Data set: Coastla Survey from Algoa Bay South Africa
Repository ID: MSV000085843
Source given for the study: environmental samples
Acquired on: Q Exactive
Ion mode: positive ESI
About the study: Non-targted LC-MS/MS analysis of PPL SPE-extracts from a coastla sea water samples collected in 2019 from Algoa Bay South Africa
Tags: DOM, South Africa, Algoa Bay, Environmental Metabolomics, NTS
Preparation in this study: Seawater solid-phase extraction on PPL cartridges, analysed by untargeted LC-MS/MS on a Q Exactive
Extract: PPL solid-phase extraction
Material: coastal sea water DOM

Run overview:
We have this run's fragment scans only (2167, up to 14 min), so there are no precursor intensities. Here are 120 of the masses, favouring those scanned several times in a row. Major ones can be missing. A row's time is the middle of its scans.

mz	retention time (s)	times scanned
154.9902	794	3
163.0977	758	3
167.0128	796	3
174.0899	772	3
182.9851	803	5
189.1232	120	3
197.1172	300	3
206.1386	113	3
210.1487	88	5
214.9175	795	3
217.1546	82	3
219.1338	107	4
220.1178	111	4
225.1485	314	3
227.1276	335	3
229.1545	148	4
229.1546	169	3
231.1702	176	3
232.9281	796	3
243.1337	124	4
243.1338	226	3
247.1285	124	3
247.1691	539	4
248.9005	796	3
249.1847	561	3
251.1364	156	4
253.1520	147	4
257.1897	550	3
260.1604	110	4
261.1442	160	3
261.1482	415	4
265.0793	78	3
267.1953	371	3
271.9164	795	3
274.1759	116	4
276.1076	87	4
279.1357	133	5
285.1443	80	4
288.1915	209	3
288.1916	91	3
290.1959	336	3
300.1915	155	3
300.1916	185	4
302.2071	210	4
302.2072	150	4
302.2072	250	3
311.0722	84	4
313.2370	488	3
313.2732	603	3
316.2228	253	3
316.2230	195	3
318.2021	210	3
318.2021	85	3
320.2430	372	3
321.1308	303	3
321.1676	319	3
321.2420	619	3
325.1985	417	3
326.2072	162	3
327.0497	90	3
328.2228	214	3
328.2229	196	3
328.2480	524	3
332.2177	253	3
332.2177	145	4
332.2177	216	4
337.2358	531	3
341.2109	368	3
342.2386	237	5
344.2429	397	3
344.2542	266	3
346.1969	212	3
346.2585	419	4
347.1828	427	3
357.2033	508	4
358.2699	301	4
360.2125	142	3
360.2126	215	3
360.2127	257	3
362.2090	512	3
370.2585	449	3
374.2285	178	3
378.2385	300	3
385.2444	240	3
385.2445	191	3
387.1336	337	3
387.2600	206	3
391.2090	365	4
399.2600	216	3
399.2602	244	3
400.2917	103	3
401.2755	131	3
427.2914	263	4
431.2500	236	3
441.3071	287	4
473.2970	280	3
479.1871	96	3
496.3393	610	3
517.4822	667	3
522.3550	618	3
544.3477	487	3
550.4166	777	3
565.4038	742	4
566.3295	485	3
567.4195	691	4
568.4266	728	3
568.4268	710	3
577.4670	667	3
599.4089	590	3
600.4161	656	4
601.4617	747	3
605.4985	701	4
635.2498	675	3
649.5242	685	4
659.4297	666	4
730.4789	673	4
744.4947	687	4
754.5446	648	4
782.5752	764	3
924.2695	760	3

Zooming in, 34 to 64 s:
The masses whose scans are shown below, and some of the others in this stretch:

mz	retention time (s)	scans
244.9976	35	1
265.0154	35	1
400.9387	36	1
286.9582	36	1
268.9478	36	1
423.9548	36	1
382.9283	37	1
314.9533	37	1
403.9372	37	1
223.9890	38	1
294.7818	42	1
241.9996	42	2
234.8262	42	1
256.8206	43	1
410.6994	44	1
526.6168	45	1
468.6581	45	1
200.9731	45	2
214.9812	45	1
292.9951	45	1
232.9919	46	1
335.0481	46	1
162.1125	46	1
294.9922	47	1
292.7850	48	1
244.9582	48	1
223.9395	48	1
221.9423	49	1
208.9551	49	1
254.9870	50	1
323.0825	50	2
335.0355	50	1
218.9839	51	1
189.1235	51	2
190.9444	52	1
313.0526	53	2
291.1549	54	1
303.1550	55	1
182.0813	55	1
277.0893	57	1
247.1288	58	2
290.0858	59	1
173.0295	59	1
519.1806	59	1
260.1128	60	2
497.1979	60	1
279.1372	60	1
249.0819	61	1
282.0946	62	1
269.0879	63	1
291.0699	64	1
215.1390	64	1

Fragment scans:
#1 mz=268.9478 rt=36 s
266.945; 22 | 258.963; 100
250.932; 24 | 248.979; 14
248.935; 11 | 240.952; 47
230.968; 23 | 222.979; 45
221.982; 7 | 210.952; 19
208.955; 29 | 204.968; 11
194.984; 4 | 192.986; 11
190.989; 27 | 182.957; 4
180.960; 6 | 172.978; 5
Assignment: Likely inorganic or metal-containing ion.

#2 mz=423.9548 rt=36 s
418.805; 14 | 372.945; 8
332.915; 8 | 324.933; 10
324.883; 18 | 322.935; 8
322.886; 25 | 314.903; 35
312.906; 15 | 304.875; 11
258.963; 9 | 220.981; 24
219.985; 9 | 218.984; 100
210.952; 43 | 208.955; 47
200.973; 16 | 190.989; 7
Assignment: Likely inorganic or metal-containing ion.

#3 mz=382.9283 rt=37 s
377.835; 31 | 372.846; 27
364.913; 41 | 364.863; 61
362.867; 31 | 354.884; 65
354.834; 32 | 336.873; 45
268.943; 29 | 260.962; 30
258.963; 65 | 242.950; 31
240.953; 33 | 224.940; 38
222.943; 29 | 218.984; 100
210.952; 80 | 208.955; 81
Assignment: Likely inorganic or metal-containing ion.

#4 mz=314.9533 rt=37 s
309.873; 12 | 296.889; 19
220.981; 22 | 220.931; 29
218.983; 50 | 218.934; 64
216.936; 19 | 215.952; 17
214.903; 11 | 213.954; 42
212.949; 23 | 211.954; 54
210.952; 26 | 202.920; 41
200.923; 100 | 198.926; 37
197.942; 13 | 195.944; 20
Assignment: Likely inorganic or metal-containing ion.

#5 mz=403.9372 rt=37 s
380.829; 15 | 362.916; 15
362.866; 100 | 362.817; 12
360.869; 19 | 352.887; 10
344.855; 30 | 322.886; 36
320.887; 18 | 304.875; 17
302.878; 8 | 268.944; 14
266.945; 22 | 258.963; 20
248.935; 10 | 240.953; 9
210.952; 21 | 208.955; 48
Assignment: Likely inorganic or metal-containing ion.

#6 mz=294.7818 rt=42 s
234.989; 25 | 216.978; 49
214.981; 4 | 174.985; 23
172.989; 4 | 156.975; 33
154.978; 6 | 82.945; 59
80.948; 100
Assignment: Likely inorganic or metal-containing ion.

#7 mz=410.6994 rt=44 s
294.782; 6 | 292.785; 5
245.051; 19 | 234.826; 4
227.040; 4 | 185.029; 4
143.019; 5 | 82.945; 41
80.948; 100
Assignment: Likely inorganic or metal-containing ion.

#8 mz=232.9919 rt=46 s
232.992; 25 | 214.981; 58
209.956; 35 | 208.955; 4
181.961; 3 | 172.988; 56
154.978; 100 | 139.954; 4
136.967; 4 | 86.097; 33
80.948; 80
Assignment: Likely inorganic or metal-containing ion.

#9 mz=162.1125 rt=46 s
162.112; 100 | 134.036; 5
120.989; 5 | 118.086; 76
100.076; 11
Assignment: C7H16NO3+; most likely C7H16NO3 as [M]+. No structure assigned.
Ranked candidates for C7H16NO3 [M]+: C[N+](C)(C)CC(=O)OCCO (in silico) 0.17; other 0.83
Peak assignments: 100.076 C5H10NO+; 118.086 C5H12NO2+; 162.112 C7H16NO3+ (precursor)

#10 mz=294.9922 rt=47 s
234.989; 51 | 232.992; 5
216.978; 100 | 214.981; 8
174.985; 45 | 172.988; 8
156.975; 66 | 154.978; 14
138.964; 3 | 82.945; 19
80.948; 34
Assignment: Likely inorganic or metal-containing ion.

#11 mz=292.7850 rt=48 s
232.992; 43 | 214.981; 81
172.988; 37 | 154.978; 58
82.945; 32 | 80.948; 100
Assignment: Likely inorganic or metal-containing ion.

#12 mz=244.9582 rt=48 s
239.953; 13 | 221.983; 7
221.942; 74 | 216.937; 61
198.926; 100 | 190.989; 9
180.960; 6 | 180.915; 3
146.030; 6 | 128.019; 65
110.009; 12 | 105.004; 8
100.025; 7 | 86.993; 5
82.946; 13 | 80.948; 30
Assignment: Likely inorganic or metal-containing ion.

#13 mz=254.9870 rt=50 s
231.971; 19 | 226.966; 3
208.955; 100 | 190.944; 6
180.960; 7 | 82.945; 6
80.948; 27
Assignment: Likely inorganic or metal-containing ion.

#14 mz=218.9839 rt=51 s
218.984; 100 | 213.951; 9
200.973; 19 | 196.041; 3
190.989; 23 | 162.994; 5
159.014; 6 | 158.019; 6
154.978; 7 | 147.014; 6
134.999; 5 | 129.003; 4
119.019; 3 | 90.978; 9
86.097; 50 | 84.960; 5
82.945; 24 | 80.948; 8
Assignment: Likely inorganic or metal-containing ion. This scan alone may not settle the call.

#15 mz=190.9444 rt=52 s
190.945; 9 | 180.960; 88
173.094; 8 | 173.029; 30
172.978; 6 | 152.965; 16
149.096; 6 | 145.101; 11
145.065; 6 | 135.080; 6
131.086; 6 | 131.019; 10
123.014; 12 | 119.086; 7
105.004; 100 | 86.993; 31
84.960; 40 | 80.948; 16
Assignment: No confident formula. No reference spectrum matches.

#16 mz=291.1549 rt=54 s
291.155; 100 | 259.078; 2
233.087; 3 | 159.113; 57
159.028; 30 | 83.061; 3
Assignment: C12H23N2O6+; most likely C12H22N2O6 as [M+H]+. No structure assigned. This scan alone may not settle the call.
Peak assignments: 83.061 C4H7N2+; 159.113 C7H15N2O2+; 291.155 C12H23N2O6+ (precursor)

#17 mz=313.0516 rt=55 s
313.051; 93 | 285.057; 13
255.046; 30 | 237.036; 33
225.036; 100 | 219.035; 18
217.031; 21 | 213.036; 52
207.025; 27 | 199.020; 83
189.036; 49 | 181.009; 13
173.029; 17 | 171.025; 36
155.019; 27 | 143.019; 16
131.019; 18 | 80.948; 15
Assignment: Losses from the precursor: CO to 285.057, C5H8O4 to 181.009. Formula candidates: C8H13N2O11+, score 0.71. If right, neutral C8H12N2O11, [M+H]+. Under C8H13N2O11+: assigned product ions: 285.057 C7H13N2O10+, 255.046 C6H11N2O9+, 237.036 C6H9N2O8+, 225.036 C5H9N2O8+, 217.031 C3H9N2O9+, 213.036 C4H9N2O8+, 207.025 C5H7N2O7+, 199.020 C3H7N2O8+, 189.036 C2H9N2O8+, 181.009 C3H5N2O7+, 171.025 C2H7N2O7+. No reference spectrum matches.

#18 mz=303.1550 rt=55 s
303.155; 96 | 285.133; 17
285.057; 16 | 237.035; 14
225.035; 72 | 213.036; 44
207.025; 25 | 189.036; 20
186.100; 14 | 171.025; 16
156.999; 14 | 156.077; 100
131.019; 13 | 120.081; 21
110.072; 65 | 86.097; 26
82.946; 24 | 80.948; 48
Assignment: Low-mass fragments fit 156.077 C6H10N3O2+, 120.081 C8H10N+, 110.072 C5H8N3+. Often a marker: 120.081 (phenylalanine immonium), 110.072 (histidine immonium); isomers are possible. No confident formula. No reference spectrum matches.

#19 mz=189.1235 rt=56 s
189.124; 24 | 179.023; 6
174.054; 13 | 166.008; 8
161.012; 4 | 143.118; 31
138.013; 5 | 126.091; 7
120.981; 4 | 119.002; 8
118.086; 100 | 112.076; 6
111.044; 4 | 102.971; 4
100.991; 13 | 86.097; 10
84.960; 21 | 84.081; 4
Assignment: C8H17N2O3+; most likely C8H16N2O3 as [M+H]+. No structure assigned.
Ranked candidates for C8H16N2O3 [M+H]+: Ala-Val, CC(N)C(=O)NC(C(=O)O)C(C)C 0.15; other 0.85
Peak assignments: 84.081 C5H10N+; 86.097 C5H12N+; 111.044 C6H7O2+; 112.076 C6H10NO+; 118.086 C5H12NO2+; 126.091 C7H12NO+; 143.118 C7H15N2O+; 189.124 C8H17N2O3+ (precursor)

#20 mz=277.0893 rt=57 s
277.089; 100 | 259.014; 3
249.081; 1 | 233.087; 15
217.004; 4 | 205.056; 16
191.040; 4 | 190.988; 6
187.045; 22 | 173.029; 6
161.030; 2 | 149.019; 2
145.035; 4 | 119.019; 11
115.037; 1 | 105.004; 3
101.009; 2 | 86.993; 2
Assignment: Best ion formula, uncertain: C9H18NaO8+. This ion alone may not settle the call.

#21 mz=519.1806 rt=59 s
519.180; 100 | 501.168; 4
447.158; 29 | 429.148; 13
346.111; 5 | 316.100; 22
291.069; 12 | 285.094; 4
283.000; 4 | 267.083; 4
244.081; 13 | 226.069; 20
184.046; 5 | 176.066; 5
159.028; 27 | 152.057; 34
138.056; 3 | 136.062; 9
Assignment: Tentatively (NAG)(NAM)-None, CC(=O)NC1C(OC2C(CO)OC(O)C(NC(C)=O)C2OC(C)C(=O)O)OC(CO)C(O)C1O (C19H32N2O13, [M+Na]+). This scan alone may not settle the call.
Ranked candidates for C19H32N2O13 [M+Na]+: (NAG)(NAM)-None, CC(=O)NC1C(OC2C(CO)OC(O)C(NC(C)=O)C2OC(C)C(=O)O)OC(CO)C(O)C1O 0.61; CC(=O)NC(C=O)C(OC(C)C(=O)O)C(OC1OC(CO)C(O)C(O)C1NC(C)=O)C(O)CO 0.07; other 0.32
Peak assignments: 138.056 C7H8NO2+; 184.046 C4H10NO7+; 226.069 C8H13NNaO5+; 244.081 C10H14NO6+; 267.083 C8H15N2O8+; 285.094 C8H17N2O9+; 291.069 C9H16NaO9+; 316.100 C11H19NNaO8+; 346.111 C12H21NNaO9+; 429.148 C16H26N2NaO10+; 447.158 C16H28N2NaO11+; 501.168 C19H30N2NaO12+; 519.180 C19H32N2NaO13+ (precursor)

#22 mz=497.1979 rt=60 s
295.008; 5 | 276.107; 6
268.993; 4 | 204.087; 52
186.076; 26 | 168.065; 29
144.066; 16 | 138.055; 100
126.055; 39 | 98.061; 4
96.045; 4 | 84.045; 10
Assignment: Elutes with scan 21, and the two masses fit one molecule, C19H32N2O13, as [M+Na]+ there and [M+H]+ here. Neutral formula C19H32N2O13 ([M+H]+); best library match (NAG)(NAM)-None, SMILES CC(=O)NC1C(OC2C(CO)OC(O)C(NC(C)=O)C2OC(C)C(=O)O)OC(CO)C(O)C1O.
Peak assignments: 84.045 C4H6NO+; 98.061 C5H8NO+; 126.055 C6H8NO2+; 138.055 C7H8NO2+; 144.066 C6H10NO3+; 168.065 C8H10NO3+; 186.076 C8H12NO4+; 204.087 C8H14NO5+ HexNAc oxonium; 276.107 C11H18NO7+ from *C1C(CO)OC(O)C(NC(C)=O)C1OC(C)C(=O)O

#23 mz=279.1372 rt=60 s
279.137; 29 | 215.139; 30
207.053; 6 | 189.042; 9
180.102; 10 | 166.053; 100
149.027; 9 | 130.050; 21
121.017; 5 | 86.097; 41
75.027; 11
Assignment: C11H23N2O4S+; most likely C11H22N2O4S as [M+H]+. No structure assigned.
Ranked candidates for C11H22N2O4S [M+H]+: Ile-Met(O), CCC(C)C(N)C(=O)NC(CC[S+](C)[O-])C(=O)O 0.39; CC(C)CC(N)C(=O)NC(CCS(C)=O)C(=O)O 0.18; other 0.43
Peak assignments: 75.027 C3H7S+; 86.097 C5H12N+; 130.050 C5H8NO3+; 149.027 C5H9O3S+; 166.053 C5H12NO3S+; 180.102 C10H14NO2+; 215.139 C10H19N2O3+; 279.137 C11H23N2O4S+ (precursor)

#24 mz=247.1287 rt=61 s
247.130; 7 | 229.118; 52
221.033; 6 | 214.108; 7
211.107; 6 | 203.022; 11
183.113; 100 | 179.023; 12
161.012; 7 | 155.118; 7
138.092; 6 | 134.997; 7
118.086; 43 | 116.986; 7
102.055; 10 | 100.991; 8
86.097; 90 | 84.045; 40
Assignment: [M+H]+ of C10H18N2O5; a weak lead is H-glu-val-oh, CC(C)C(NC(=O)C(N)CCC(=O)O)C(=O)O or something close to it.
Peak assignments: 84.045 C4H6NO+; 86.097 C5H12N+; 102.055 C4H8NO2+; 118.086 C5H12NO2+; 138.092 C8H12NO+; 155.118 C8H15N2O+; 183.113 C9H15N2O2+; 211.107 C10H15N2O3+; 229.118 C10H17N2O4+; 247.130 C10H19N2O5+ (precursor)

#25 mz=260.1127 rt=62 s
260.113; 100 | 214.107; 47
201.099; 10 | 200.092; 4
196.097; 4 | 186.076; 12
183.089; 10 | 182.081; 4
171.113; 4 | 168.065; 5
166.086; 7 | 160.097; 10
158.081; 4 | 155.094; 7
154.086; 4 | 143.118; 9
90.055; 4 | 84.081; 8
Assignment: C11H18NO6+; most likely C11H17NO6 as [M+H]+. No structure assigned.
Ranked candidates for C11H17NO6 [M+H]+: COC1=C(NC(C)C(=O)O)CC(O)(CO)CC1=O 0.25; COC1=C(N(C)CC(=O)O)CC(O)(CO)CC1=O (in silico) 0.06; other 0.69
Peak assignments: 84.081 C5H10N+; 90.055 C3H8NO2+; 154.086 C8H12NO2+; 158.081 C7H12NO3+; 160.097 C7H14NO3+; 166.086 C9H12NO2+; 168.065 C8H10NO3+; 182.081 C9H12NO3+; 183.089 C9H13NO3+•; 186.076 C8H12NO4+; 196.097 C10H14NO3+; 200.092 C9H14NO4+; 214.107 C10H16NO4+; 260.113 C11H18NO6+ (precursor)

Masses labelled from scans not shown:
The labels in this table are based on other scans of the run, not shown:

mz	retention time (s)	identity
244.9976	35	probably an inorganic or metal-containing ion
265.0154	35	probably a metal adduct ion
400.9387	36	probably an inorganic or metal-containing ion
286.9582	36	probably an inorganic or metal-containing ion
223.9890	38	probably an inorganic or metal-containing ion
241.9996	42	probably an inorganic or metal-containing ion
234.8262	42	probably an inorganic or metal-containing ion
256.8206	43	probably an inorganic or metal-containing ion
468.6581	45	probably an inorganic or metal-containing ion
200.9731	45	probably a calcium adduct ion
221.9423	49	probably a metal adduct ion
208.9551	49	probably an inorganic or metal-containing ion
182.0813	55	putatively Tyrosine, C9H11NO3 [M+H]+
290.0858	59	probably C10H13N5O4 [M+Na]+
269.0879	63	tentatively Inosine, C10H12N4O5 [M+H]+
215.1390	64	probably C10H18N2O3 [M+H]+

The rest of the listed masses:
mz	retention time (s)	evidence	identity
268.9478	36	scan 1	probably an inorganic or metal-containing ion
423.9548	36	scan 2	probably an inorganic or metal-containing ion
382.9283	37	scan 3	probably an inorganic or metal-containing ion
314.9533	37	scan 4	probably an inorganic or metal-containing ion
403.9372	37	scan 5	probably an inorganic or metal-containing ion
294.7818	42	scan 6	probably an inorganic or metal-containing ion
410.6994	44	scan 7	probably an inorganic or metal-containing ion
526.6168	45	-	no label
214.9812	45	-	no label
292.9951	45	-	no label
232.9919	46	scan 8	probably an inorganic or metal-containing ion
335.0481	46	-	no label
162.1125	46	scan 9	probably C7H16NO3 [M]+
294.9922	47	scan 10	probably an inorganic or metal-containing ion
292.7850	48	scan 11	probably an inorganic or metal-containing ion
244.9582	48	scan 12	probably an inorganic or metal-containing ion
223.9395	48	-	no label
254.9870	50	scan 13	probably an inorganic or metal-containing ion
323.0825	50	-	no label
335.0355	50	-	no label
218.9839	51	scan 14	probably an inorganic or metal-containing ion
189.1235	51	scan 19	probably C8H16N2O3 [M+H]+
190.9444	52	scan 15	no label
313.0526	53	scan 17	no label
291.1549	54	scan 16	probably C12H22N2O6 [M+H]+
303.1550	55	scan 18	no label
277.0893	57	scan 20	tentatively C9H18NaO8+
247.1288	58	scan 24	tentatively H-glu-val-oh or an isomer, C10H18N2O5 [M+H]+
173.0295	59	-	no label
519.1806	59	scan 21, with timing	probably [M+Na]+ of the molecule that gives 497.1979 (putatively (NAG)(NAM)-None)
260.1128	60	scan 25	probably C11H17NO6 [M+H]+
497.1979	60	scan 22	putatively (NAG)(NAM)-None, C19H32N2O13 [M+H]+
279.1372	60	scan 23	probably C11H22N2O4S [M+H]+
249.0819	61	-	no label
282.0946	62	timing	probably [M+Na]+ of the molecule that gives 260.1128 (C11H17NO6)
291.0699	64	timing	probably [M+Na]+ of the molecule that gives 269.0879 (tentatively Inosine)

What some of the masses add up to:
- At 60 s, 2 masses probably come from one molecule, C11H17NO6: 260.1128 [M+H]+ and 282.0946 [M+Na]+.
- At 60 s, 2 masses probably come from one molecule, putatively (NAG)(NAM)-None (C19H32N2O13): 497.1979 [M+H]+ and 519.1806 [M+Na]+.
- At 63 s, 2 masses probably come from one molecule, tentatively Inosine (C10H12N4O5): 269.0879 [M+H]+ and 291.0699 [M+Na]+.